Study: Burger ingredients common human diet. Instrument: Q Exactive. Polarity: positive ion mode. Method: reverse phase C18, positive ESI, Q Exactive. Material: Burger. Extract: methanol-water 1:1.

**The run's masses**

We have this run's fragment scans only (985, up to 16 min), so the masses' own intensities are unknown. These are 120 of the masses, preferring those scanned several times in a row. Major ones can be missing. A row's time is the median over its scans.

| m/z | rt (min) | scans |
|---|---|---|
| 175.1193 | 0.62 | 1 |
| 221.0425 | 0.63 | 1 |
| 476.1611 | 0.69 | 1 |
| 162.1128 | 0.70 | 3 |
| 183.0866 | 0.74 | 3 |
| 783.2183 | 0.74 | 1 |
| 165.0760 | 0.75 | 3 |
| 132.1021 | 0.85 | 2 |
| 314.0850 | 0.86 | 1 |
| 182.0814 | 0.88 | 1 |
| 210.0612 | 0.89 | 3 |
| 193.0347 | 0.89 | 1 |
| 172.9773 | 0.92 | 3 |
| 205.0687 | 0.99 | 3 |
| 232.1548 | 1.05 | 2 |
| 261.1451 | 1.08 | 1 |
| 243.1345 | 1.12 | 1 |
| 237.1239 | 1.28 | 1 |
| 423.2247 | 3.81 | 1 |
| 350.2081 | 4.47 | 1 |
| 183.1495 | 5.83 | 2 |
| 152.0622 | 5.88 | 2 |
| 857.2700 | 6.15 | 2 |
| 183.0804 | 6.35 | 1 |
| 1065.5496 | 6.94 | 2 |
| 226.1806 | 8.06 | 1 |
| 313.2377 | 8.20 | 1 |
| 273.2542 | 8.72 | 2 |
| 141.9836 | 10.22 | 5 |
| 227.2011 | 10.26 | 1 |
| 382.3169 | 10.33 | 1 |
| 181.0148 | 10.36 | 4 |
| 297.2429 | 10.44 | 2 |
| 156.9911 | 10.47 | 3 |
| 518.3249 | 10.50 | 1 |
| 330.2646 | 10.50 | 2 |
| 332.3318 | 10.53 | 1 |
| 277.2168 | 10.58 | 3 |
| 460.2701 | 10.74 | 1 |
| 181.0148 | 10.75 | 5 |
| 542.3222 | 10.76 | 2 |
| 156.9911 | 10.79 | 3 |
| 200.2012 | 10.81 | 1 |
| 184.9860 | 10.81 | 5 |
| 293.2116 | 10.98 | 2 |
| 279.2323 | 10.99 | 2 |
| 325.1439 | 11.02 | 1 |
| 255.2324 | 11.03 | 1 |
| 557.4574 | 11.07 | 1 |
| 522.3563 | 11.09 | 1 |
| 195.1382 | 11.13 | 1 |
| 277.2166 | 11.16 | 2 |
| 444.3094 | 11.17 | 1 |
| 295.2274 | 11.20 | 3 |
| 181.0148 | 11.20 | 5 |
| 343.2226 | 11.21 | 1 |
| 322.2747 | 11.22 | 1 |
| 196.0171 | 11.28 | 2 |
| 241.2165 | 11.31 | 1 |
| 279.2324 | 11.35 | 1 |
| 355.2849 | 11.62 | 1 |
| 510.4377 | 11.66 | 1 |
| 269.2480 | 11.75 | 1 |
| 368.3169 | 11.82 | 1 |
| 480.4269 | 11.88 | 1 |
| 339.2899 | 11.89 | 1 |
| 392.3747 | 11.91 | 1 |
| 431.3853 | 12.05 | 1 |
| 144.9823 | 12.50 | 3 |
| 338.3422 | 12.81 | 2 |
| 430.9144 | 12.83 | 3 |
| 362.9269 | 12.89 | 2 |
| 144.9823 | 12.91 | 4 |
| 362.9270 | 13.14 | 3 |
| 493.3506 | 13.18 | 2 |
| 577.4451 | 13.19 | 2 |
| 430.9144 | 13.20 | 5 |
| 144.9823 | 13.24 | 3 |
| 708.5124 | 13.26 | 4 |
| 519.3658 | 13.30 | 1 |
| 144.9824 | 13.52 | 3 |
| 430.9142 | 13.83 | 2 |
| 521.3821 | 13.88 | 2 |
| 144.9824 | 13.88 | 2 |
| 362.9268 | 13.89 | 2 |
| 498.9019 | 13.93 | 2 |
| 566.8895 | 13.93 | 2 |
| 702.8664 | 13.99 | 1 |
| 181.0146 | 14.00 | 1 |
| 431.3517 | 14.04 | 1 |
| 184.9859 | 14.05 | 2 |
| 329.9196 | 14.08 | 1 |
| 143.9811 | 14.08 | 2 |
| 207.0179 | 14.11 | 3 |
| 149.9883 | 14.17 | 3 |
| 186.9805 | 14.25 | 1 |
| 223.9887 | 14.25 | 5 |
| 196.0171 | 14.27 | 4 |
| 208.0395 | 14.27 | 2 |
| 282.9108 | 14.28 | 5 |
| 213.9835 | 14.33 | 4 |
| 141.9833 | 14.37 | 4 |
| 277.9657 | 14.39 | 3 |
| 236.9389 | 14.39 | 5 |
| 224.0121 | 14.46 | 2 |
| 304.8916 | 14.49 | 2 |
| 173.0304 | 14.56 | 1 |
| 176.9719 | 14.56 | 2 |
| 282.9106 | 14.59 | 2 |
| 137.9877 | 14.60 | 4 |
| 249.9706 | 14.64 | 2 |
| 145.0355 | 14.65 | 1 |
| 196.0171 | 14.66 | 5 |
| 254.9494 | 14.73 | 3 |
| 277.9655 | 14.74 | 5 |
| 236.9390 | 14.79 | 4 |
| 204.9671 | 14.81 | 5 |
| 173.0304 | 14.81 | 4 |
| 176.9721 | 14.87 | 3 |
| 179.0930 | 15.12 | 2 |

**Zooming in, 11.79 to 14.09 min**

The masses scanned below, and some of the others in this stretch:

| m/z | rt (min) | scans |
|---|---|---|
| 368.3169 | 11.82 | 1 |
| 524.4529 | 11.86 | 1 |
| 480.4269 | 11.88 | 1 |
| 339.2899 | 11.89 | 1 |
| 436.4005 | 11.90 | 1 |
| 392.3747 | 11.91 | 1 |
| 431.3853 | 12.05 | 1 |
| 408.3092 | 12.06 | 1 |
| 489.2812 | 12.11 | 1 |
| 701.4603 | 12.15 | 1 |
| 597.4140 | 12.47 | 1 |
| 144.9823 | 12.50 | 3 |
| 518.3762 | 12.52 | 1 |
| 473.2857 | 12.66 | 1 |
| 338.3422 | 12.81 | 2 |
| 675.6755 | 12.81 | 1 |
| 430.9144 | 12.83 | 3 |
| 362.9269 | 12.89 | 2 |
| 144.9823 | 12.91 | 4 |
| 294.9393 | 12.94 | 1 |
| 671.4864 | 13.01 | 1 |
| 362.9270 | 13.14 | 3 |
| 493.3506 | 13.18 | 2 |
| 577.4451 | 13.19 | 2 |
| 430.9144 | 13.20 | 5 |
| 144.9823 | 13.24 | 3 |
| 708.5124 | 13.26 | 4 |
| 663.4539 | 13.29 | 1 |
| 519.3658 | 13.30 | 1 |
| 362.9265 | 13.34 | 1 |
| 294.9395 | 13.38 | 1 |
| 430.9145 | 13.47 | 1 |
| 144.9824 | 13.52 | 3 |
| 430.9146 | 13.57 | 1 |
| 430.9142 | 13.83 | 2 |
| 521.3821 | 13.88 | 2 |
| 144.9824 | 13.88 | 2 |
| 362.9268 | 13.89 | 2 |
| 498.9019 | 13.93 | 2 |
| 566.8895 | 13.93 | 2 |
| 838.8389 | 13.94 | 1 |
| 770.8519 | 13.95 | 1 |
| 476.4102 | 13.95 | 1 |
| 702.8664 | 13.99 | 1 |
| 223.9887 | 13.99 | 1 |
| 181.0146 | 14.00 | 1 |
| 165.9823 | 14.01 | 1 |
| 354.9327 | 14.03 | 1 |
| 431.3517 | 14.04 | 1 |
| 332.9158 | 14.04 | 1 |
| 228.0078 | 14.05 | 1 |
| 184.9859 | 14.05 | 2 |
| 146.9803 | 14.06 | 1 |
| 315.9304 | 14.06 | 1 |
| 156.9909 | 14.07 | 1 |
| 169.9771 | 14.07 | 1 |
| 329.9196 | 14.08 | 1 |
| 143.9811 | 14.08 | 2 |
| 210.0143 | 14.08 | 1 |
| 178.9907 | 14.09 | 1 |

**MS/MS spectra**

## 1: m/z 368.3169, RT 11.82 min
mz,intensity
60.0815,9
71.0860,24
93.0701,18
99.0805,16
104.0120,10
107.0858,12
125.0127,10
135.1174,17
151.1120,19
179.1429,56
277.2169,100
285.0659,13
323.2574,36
Tentative composition C22H42NO3+. This ion alone may not settle the call.
Annotated peaks:
  179.1429: C12H19O+
  151.1120: C10H15O+
  135.1174: C10H15+
  107.0858: C8H11+
  99.0805: C6H11O+
  93.0701: C7H9+
  71.0860: C5H11+
  60.0815: C3H10N+

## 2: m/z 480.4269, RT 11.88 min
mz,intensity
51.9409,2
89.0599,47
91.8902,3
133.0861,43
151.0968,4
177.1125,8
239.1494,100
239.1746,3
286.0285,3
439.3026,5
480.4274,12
Tentatively 2-[2-[2-[2-(2-hexadecoxyethoxy)ethoxy]ethoxy]ethoxy]ethanol, CCCCCCCCCCCCCCCCOCCOCCOCCOCCOCCO or a related isomer (C26H54O6, [M+NH4]+). Class: Organooxygen compounds.
Annotated peaks:
  480.4274: C26H58NO6+ precursor
  239.1494: C10H23O6+

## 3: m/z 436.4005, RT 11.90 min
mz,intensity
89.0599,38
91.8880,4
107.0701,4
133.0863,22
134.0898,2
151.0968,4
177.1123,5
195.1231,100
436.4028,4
Tentatively 2-[2-[2-(2-hexadecoxyethoxy)ethoxy]ethoxy]ethanol, CCCCCCCCCCCCCCCCOCCOCCOCCOCCO or a related isomer (C24H50O5, [M+NH4]+). Class: Organooxygen compounds.
Annotated peaks:
  436.4028: C24H54NO5+ precursor
  195.1231: C8H19O5+

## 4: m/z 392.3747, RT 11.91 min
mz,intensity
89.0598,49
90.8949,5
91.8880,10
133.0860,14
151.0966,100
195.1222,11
Tentatively 2-[2-(2-hexadecoxyethoxy)ethoxy]ethanol, CCCCCCCCCCCCCCCCOCCOCCOCCO or a related isomer (C22H46O4, [M+NH4]+). A better scan would help confirm this.
Annotated peaks:
  151.0966: C6H15O4+

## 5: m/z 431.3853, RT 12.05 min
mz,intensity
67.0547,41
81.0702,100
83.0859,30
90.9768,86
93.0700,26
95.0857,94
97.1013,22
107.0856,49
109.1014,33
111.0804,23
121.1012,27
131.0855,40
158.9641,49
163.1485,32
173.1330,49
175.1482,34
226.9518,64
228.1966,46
No annotation.

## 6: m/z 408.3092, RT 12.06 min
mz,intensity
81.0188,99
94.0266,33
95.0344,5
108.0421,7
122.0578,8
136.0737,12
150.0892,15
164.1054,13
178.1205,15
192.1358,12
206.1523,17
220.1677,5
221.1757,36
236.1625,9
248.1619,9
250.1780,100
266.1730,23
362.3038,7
Tentative formulas, best first: C22H43NNaO4+ 0.12.

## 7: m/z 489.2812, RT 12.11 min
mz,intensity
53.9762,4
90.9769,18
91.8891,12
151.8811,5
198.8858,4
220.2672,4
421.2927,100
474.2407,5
Tentative formulas, best first: C23H41N2O9+ 0.10.

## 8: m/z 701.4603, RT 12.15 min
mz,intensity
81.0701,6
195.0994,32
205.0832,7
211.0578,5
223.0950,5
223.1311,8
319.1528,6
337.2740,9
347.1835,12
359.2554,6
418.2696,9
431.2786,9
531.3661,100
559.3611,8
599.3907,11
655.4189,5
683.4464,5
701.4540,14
No confident match or formula.

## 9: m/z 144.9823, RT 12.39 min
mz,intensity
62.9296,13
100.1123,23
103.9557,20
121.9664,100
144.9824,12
Reads as inorganic or metal-containing ion.

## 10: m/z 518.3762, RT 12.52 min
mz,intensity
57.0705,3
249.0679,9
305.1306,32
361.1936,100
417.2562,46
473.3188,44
Tentative formulas, best first: C31H53NO3P+ 0.21. Neutral losses: C2H7N to 473.3188.

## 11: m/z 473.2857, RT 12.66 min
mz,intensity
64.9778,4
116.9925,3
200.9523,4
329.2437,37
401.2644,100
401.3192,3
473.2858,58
Tentative formulas, best first: C25H46O4PS+ 0.15.

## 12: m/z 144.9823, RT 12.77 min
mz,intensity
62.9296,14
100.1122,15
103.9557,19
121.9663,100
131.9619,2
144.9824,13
Reads as inorganic or metal-containing ion.

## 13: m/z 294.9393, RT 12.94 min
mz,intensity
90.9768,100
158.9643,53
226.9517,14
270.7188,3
Reads as salt cluster ion.

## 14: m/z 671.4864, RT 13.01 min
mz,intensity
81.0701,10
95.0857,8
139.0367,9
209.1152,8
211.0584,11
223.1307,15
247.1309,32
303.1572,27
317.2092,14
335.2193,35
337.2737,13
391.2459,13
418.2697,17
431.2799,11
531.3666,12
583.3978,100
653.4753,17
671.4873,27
C39H68NaO7+; most likely C39H68O7 as [M+Na]+. No structure assigned.
Annotated peaks:
  671.4873: C39H68NaO7+ precursor
  653.4753: C39H66NaO6+
  583.3978: C34H56NaO6+
  531.3666: C30H52NaO6+
  431.2799: C26H39O5+
  418.2697: C23H39NaO5+•
  391.2459: C21H36NaO5+
  337.2737: C21H37O3+
  335.2193: C18H32NaO4+
  317.2092: C18H30NaO3+
  303.1572: C16H24NaO4+
  247.1309: C13H20NaO3+
  223.1307: C11H20NaO3+
  211.0584: C8H12NaO5+
  209.1152: C10H18NaO3+
  139.0367: C5H8NaO3+
  95.0857: C7H11+
  81.0701: C6H9+

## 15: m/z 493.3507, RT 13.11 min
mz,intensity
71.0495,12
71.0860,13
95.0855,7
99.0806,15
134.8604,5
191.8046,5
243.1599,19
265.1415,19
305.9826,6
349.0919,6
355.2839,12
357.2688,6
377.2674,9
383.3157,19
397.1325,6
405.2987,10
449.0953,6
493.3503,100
Tentative composition C27H50NaO6+.
Annotated peaks:
  493.3503: C27H50NaO6+ precursor
  405.2987: C23H42NaO4+
  383.3157: C23H43O4+
  377.2674: C21H38NaO4+
  355.2839: C21H39O4+
  265.1415: C13H22NaO4+
  243.1599: C13H23O4+
  99.0806: C6H11O+
  95.0855: C7H11+
  71.0860: C5H11+
  71.0495: C4H7O+

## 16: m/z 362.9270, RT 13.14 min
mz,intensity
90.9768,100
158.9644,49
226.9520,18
Reads as salt cluster ion.

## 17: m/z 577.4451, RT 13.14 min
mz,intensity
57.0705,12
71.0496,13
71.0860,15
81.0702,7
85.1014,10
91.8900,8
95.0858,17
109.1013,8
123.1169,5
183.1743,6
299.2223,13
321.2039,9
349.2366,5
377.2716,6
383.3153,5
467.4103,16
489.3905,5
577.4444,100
Tentative composition C33H62NaO6+.
Annotated peaks:
  577.4444: C33H62NaO6+ precursor
  467.4103: C29H55O4+
  383.3153: C23H43O4+
  349.2366: C19H34NaO4+
  321.2039: C17H30NaO4+
  299.2223: C17H31O4+
  183.1743: C12H23O+
  123.1169: C9H15+
  109.1013: C8H13+
  95.0858: C7H11+
  85.1014: C6H13+
  81.0702: C6H9+
  71.0860: C5H11+
  71.0496: C4H7O+
  57.0705: C4H9+

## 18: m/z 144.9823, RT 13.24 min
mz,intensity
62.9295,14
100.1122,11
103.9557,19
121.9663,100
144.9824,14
Reads as inorganic or metal-containing ion.

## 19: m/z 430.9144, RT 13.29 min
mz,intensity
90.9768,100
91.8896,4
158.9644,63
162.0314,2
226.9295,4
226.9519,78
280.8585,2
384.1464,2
Reads as salt cluster ion.

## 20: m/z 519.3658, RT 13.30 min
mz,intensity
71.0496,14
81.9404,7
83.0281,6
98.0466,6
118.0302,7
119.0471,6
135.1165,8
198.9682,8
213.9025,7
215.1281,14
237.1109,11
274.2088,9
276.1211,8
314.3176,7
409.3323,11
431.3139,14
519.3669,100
Tentative composition C29H52NaO6+.
Annotated peaks:
  519.3669: C29H52NaO6+ precursor
  431.3139: C25H44NaO4+
  409.3323: C25H45O4+
  237.1109: C11H18NaO4+
  215.1281: C11H19O4+
  135.1165: C10H15+
  119.0471: C6H8NaO+
  71.0496: C4H7O+

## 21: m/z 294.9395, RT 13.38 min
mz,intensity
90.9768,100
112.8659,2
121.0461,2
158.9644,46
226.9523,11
Reads as salt cluster ion.

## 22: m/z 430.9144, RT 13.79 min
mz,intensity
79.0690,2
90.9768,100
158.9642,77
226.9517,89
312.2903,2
Reads as salt cluster ion.

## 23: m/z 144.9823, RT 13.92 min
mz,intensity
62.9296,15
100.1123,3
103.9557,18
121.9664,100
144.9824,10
Reads as inorganic or metal-containing ion.

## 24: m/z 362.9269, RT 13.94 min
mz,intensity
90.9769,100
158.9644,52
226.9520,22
Reads as salt cluster ion.

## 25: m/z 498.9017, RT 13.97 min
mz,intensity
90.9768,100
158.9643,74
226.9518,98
Reads as salt cluster ion.

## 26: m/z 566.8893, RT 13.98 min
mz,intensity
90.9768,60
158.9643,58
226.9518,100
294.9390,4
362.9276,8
Reads as salt cluster ion.

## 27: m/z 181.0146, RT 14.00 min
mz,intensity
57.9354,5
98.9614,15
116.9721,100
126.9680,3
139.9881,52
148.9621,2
Reads as inorganic or metal-containing ion.

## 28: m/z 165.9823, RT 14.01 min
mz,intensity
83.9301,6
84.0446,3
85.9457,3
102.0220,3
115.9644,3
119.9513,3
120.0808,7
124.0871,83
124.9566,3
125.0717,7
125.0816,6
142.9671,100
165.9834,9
Likely iron adduct ion: FeC5H6N2O+.

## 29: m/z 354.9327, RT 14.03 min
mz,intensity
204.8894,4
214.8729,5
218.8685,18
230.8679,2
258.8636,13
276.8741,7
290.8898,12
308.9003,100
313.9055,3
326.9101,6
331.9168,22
Reads as inorganic or metal-containing ion.

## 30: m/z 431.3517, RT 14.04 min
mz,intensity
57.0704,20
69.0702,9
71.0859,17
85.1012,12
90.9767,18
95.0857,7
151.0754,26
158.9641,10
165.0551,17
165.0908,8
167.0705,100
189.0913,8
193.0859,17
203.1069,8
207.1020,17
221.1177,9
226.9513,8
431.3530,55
C28H47O3+; most likely C28H46O3 as [M+H]+. No structure assigned.
Candidates for C28H46O3 [M+H]+, with the chance of each:
  CC(=CCC1=C(O)C(C)=C(C)C(=O)C1=O)CCCC(C)CCCC(C)CCCC(C)C 0.25
  CC1=C(C)C2=C(CCC(C)(CCCC(C)CCCC(C)CCCC(C)C)O2)C(=O)C1=O 0.19
  2-hexadecyl-2,7,8-trimethyl-3,4-dihydrochromene-5,6-dione, CCCCCCCCCCCCCCCCC1(C)CCC2=C(O1)C(C)=C(C)C(=O)C2=O 0.03
  none of these 0.53
Annotated peaks:
  431.3530: C28H47O3+ precursor
  221.1177: C13H17O3+
  207.1020: C12H15O3+
  203.1069: C13H15O2+
  193.0859: C11H13O3+
  189.0913: C12H13O2+
  167.0705: C9H11O3+
  165.0908: C10H13O2+
  165.0551: C9H9O3+
  151.0754: C9H11O2+
  95.0857: C7H11+
  85.1012: C6H13+
  71.0859: C5H11+
  69.0702: C5H9+
  57.0704: C4H9+

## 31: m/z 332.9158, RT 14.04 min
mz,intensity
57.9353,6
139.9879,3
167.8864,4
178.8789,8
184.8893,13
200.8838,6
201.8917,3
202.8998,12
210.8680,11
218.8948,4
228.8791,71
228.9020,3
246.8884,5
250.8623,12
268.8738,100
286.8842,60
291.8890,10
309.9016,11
Reads as inorganic or metal-containing ion.

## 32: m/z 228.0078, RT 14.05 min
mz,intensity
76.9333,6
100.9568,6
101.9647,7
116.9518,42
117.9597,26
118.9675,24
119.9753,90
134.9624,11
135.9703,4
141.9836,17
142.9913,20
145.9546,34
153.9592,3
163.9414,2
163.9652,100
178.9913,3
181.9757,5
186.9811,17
Reads as inorganic or metal-containing ion.

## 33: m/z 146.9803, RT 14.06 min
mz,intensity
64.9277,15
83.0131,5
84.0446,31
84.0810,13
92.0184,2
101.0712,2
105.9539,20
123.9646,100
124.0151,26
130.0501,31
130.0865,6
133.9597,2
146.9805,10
Reads as inorganic or metal-containing ion. A better scan would help confirm this.

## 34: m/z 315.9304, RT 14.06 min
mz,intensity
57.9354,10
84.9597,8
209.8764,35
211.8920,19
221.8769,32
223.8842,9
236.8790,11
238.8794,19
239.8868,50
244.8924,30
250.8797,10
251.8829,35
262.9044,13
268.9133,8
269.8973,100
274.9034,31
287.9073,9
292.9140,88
Reads as inorganic or metal-containing ion.

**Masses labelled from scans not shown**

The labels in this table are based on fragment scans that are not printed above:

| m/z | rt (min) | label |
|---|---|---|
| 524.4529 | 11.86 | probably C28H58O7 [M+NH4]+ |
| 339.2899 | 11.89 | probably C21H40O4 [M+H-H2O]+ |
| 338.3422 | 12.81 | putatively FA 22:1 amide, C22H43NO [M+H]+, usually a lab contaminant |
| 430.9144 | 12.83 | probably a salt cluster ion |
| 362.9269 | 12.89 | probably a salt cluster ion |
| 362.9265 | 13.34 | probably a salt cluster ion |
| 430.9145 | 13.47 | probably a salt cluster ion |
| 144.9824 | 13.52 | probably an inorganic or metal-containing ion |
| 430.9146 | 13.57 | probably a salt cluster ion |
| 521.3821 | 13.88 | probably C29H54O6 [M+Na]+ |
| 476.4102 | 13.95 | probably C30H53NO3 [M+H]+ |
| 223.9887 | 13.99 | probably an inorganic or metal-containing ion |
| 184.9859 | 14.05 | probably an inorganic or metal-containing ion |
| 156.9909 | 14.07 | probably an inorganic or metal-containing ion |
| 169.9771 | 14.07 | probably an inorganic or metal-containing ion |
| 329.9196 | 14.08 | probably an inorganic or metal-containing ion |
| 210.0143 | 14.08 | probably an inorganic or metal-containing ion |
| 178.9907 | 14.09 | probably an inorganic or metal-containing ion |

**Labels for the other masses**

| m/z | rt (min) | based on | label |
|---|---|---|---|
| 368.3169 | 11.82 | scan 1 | tentatively C22H42NO3+ |
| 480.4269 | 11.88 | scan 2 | tentatively 2-[2-[2-[2-(2-hexadecoxyethoxy)ethoxy]ethoxy]ethoxy]ethanol or an isomer, C26H54O6 [M+NH4]+, usually a lab contaminant |
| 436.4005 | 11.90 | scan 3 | tentatively 2-[2-[2-(2-hexadecoxyethoxy)ethoxy]ethoxy]ethanol or an isomer, C24H50O5 [M+NH4]+, usually a lab contaminant |
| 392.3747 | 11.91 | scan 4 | tentatively 2-[2-(2-hexadecoxyethoxy)ethoxy]ethanol or an isomer, C22H46O4 [M+NH4]+, usually a lab contaminant |
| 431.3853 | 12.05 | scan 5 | no label |
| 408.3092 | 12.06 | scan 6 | no label |
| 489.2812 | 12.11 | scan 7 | no label |
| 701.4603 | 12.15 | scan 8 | no label |
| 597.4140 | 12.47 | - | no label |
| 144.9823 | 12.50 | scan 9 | probably an inorganic or metal-containing ion |
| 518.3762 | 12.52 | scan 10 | no label |
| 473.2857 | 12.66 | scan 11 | no label |
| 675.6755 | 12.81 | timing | probably [2M+H]+ of the molecule that gives 338.3422 (putatively FA 22:1 amide), usually a lab contaminant |
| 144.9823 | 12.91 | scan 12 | probably an inorganic or metal-containing ion |
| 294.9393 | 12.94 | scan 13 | probably a salt cluster ion |
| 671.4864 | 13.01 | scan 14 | probably C39H68O7 [M+Na]+ |
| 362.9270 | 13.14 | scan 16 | probably a salt cluster ion |
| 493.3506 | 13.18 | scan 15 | tentatively C27H50NaO6+ |
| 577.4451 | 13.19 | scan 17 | tentatively C33H62NaO6+ |
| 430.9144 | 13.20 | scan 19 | probably a salt cluster ion |
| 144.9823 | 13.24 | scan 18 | probably an inorganic or metal-containing ion |
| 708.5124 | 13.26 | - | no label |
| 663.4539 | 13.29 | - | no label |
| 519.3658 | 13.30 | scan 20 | tentatively C29H52NaO6+ |
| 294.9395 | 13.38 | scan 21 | probably a salt cluster ion |
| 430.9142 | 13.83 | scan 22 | probably a salt cluster ion |
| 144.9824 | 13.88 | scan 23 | probably an inorganic or metal-containing ion |
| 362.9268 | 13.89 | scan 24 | probably a salt cluster ion |
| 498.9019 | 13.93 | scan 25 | probably a salt cluster ion |
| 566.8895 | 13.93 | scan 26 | probably a salt cluster ion |
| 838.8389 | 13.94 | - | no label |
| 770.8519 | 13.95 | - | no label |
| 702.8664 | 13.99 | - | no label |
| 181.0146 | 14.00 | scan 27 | probably an inorganic or metal-containing ion |
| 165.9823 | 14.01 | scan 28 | probably an iron adduct ion |
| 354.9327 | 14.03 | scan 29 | probably an inorganic or metal-containing ion |
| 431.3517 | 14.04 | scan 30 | probably C28H46O3 [M+H]+ |
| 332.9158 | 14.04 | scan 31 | probably an inorganic or metal-containing ion |
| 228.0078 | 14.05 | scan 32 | probably an inorganic or metal-containing ion |
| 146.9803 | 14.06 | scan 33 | probably an inorganic or metal-containing ion |
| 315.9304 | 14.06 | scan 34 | probably an inorganic or metal-containing ion |
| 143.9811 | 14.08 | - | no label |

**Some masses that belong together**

- At 12.81 min, 2 masses probably come from one molecule, putatively FA 22:1 amide (C22H43NO), usually a lab contaminant: 338.3422 [M+H]+ and 675.6755 [2M+H]+.